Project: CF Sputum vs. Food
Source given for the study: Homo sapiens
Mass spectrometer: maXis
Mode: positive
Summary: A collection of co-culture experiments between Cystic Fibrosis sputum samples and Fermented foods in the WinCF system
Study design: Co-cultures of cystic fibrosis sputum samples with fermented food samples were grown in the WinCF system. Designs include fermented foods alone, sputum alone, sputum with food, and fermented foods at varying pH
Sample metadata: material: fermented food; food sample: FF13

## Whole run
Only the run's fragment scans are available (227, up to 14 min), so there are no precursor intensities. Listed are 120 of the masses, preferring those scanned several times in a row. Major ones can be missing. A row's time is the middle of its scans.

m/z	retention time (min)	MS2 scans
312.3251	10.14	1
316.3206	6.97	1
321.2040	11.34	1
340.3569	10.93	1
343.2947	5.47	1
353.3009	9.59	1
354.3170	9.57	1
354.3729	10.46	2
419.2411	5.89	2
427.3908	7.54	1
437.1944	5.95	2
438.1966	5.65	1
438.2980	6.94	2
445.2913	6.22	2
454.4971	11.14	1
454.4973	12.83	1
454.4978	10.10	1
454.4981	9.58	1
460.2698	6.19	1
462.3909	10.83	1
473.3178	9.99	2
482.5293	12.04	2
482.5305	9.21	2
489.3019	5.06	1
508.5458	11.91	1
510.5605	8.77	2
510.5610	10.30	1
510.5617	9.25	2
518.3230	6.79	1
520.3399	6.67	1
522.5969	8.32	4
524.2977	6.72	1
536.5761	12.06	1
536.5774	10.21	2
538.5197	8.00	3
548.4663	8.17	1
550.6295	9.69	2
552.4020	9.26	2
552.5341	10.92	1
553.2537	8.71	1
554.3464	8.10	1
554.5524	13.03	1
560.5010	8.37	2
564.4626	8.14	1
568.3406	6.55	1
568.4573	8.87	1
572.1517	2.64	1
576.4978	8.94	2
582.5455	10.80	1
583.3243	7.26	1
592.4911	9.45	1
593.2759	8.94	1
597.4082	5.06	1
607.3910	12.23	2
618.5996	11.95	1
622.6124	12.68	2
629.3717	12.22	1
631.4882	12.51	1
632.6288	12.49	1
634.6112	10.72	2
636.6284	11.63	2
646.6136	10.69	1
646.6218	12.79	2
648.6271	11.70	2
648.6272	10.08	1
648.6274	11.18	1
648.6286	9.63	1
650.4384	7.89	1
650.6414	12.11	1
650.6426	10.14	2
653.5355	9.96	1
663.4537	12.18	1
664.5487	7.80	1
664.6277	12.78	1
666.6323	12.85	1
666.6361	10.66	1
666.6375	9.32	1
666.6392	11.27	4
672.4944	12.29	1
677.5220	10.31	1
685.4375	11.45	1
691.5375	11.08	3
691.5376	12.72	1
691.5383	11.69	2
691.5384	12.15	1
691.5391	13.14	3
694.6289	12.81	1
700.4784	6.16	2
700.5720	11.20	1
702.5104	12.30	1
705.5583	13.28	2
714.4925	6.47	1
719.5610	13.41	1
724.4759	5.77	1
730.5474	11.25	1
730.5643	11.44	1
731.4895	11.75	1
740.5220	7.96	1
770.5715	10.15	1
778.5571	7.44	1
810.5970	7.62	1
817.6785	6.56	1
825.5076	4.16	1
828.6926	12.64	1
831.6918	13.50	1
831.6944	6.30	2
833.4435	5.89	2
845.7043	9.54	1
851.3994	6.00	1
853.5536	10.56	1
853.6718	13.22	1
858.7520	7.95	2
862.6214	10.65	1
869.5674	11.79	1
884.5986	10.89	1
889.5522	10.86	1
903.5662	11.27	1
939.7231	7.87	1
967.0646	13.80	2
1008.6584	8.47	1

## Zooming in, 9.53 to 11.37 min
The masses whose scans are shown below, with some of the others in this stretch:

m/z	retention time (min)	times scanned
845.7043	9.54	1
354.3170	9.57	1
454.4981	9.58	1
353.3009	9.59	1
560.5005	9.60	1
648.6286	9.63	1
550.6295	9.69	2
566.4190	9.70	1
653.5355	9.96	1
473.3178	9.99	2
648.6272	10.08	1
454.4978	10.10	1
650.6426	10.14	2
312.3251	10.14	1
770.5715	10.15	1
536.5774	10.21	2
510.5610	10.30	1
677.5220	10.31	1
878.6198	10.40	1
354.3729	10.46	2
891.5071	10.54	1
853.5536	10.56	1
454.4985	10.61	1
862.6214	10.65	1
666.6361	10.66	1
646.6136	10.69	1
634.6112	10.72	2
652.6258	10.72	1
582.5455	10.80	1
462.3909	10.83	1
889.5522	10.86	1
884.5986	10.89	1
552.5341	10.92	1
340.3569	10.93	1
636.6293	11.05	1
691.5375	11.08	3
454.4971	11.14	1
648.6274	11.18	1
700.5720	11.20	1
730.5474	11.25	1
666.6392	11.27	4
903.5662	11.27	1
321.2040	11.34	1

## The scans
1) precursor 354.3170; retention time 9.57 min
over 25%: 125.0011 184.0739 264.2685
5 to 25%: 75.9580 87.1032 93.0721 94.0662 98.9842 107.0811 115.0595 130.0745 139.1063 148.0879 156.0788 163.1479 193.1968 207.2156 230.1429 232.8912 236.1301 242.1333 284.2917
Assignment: Small ions: 163.1479 C12H19+, 107.0811 C3H11N2O2+.

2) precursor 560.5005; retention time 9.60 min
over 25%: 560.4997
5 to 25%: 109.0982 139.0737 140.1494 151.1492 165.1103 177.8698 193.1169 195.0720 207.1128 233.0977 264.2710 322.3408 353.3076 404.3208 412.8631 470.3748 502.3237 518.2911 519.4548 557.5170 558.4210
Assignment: The ion is C34H67NNaO3+. Another ion of the same compound would help confirm this.

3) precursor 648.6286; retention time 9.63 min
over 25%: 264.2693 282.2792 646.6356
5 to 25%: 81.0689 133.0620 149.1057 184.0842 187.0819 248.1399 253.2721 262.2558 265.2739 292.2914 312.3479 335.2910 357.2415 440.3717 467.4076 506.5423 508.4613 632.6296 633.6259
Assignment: ceramide; Cer 18:1;O2/24:1; C42H81NO3; [M+H]+.

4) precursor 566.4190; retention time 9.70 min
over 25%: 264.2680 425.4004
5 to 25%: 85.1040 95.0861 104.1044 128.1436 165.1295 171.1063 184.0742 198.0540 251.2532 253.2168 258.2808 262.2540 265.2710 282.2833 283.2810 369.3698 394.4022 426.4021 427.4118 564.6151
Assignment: Fragment formulas: 425.4004 C27H53O3+, 262.2540 C18H32N+. The ion is C29H61NO7P+. Estimated probability 0.99. Likely class: Glycerophospholipids.

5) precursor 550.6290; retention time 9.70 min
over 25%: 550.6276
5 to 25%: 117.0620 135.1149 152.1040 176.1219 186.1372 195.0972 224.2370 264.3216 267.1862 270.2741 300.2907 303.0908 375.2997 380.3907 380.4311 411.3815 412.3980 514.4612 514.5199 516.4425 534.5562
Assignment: Best ion formula, uncertain: C38H80N+.

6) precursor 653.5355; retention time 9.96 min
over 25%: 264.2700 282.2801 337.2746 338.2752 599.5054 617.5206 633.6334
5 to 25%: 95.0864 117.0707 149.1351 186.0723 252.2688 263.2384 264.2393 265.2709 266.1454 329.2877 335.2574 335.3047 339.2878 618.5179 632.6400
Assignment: Mass differences fit 3 H2O to 599.5054. Best ion formula, uncertain: C39H73O7+. This scan alone may not settle the call. Much of the strong signal is not assigned to this ion.

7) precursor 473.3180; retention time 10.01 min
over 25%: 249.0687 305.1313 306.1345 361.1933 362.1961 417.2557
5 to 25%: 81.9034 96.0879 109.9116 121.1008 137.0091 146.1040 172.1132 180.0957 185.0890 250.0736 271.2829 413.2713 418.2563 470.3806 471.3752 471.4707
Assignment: Mass differences fit C4H8 to 417.2557. The ion is C29H46O3P+. This scan alone may not settle the call. Much of the strong signal is not assigned to this ion.

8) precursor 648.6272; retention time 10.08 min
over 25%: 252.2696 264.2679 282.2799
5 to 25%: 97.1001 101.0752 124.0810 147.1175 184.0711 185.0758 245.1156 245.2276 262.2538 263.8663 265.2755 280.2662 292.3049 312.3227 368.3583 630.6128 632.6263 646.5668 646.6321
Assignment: Fragments are those of a ceramide. Mass fits Cer 18:1;O2/24:1, C42H81NO3, as [M+H]+.

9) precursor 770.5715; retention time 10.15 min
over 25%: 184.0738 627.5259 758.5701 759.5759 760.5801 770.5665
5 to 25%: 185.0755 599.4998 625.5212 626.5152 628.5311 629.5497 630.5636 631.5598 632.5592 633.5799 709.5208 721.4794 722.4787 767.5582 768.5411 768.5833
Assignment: Fragment formulas: 629.5497 C41H73O4+, 625.5212 C41H69O4+. Best ion formula, uncertain: C43H81NO8P+. Estimated probability 0.75. Likely class: Glycerophospholipids.

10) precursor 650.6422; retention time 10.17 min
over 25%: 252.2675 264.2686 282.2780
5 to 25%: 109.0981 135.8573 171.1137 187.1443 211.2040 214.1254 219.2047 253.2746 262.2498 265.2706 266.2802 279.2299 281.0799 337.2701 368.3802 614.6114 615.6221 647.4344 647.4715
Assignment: Fragments are those of a ceramide. Mass fits Cer 18:1;O2/24:0, C42H83NO3, as [M+H]+.

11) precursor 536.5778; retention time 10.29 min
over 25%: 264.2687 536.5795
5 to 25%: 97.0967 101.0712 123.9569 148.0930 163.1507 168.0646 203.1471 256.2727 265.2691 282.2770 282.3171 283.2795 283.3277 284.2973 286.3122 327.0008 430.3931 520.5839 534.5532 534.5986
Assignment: Small ions: 101.0712 C4H9N2O+.

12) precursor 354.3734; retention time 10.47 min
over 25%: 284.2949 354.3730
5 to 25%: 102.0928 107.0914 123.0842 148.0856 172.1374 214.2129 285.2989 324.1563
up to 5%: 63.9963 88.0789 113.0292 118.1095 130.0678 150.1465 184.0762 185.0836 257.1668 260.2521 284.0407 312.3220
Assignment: Ion C23H48NO+, likely [M+H]+ of C23H47NO; structure open. Estimated probability 0.79.

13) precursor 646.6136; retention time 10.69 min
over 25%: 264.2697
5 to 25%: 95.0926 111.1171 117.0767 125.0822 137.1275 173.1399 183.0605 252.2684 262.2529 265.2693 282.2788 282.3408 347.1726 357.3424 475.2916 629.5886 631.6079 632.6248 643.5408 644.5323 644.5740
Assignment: Cer 18:1;O2/24:2, C42H79NO3, [M+H]+; ceramide by its class-specific fragments. Double-bond positions are not determined.

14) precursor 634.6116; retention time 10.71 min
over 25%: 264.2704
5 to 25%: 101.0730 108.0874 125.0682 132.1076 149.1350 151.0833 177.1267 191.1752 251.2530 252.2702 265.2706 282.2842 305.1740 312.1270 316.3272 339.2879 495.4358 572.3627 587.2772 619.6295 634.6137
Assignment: Assigned product ions: 252.2702 C17H34N+, 177.1267 C12H17O+. Best ion formula, uncertain: C41H80NO3+.

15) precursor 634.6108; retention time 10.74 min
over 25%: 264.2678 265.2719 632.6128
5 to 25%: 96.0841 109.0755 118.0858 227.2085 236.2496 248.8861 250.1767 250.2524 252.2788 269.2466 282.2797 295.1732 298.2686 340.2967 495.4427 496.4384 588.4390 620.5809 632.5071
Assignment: Assigned ions: 282.2797 C18H36NO+, 118.0858 C5H12NO2+. Level 3: Cer 18:1;O2/23:1 | C41H79NO3 | [M+H]+.

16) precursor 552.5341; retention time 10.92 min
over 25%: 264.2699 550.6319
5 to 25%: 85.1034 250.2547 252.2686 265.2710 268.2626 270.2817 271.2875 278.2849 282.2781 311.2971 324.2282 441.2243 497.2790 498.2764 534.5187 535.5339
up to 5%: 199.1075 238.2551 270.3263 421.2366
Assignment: The fragments point to ceramide: Cer 18:1;O2/17:0, C35H69NO3, [M+H]+.

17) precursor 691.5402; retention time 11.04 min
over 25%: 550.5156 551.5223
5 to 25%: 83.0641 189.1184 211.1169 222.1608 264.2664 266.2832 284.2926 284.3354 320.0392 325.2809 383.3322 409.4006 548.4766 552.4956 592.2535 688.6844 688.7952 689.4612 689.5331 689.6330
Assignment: Best ion formula, uncertain: C37H76N2O7P+. This scan alone may not settle the call.

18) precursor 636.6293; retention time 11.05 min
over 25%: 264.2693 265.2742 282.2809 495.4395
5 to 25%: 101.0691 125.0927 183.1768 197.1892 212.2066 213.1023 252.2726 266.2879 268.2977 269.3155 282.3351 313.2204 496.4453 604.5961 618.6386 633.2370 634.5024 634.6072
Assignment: The fragments point to ceramide: Cer 18:1;O2/23:0, C41H81NO3, [M+H]+.

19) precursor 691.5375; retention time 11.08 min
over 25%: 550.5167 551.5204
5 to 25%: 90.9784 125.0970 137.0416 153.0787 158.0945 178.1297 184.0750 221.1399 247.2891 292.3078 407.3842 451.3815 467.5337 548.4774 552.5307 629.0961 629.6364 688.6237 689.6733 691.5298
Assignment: Best ion formula, uncertain: C37H76N2O7P+.

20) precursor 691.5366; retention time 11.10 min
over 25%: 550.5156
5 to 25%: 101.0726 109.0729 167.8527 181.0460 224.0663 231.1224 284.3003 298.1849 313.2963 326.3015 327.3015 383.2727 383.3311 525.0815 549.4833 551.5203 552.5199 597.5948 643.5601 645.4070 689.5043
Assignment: Best ion formula, uncertain: C37H76N2O7P+. This scan alone may not settle the call.

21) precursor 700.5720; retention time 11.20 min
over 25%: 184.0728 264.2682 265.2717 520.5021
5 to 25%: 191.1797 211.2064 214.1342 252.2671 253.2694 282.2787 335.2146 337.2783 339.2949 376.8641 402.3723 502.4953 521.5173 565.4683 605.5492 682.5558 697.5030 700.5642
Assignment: The fragments point to hexosylceramide: HexCer 18:1;O2/16:0, C40H77NO8, [M+H]+. Double-bond positions are not determined.

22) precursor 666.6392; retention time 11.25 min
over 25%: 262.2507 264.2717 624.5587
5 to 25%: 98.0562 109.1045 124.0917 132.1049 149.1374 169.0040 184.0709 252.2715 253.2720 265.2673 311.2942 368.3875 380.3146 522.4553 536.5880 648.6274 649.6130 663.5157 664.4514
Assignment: Mass differences fit NH3 to 649.6130, H2O to 648.6274. Peaks explained: 649.6130 C42H81O4+, 648.6274 C42H82NO3+, 368.3875 C24H50NO+, 311.2942 C20H39O2+. The ion is C42H84NO4+. Much of the strong signal is not assigned to this ion.

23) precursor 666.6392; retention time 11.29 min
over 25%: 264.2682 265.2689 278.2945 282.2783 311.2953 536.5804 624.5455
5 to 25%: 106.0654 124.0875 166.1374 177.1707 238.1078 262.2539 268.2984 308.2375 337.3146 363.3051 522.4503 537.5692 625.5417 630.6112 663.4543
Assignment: A weak lead: Cer 42:1;O3, C42H83NO4, [M+H]+.

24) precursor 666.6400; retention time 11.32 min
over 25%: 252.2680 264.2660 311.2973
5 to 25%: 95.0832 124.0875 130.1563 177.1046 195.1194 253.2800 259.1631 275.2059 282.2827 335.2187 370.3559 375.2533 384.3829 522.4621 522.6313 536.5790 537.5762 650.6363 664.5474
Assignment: Best ion formula, uncertain: C42H84NO4+.

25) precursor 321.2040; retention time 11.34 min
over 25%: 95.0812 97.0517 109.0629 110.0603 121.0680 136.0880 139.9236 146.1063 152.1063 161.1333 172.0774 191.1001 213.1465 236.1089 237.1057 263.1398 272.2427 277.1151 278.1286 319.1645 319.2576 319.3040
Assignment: Small ions: 110.0603 C6H8NO+.

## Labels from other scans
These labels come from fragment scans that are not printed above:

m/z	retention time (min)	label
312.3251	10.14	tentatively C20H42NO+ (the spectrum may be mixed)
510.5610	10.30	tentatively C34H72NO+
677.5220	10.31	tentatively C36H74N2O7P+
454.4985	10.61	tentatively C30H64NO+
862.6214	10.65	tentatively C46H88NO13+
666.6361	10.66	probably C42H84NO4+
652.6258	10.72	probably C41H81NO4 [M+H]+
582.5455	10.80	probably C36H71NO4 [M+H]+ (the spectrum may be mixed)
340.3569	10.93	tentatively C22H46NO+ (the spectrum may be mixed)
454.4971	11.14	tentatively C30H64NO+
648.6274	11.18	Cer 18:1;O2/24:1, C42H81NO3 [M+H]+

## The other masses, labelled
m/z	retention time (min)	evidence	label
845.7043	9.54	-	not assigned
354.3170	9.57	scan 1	not assigned
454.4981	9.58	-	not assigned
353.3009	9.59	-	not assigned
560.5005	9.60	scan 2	probably C34H67NNaO3+
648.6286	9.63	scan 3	Cer 18:1;O2/24:1, C42H81NO3 [M+H]+
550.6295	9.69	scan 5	tentatively C38H80N+
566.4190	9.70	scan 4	C29H61NO7P+
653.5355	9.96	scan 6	tentatively C39H73O7+ (the spectrum may be mixed)
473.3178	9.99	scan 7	probably C29H46O3P+ (the spectrum may be mixed)
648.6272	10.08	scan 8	Cer 18:1;O2/24:1, C42H81NO3 [M+H]+
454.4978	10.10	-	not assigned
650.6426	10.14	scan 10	Cer 18:1;O2/24:0, C42H83NO3 [M+H]+
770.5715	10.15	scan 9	tentatively C43H81NO8P+
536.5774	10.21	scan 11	not assigned
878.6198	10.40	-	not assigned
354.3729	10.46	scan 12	probably C23H47NO [M+H]+
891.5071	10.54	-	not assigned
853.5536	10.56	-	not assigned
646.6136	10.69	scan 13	Cer 18:1;O2/24:2, C42H79NO3 [M+H]+
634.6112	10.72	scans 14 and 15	Cer 18:1;O2/23:1, C41H79NO3 [M+H]+
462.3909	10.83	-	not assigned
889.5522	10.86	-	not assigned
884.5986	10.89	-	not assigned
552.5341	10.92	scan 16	Cer 18:1;O2/17:0, C35H69NO3 [M+H]+
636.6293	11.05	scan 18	Cer 18:1;O2/23:0, C41H81NO3 [M+H]+
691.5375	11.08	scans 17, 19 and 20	tentatively C37H76N2O7P+
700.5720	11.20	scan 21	HexCer 18:1;O2/16:0, C40H77NO8 [M+H]+
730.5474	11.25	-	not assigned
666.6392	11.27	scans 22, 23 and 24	tentatively Cer 42:1;O3, C42H83NO4 [M+H]+
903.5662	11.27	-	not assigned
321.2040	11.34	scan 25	not assigned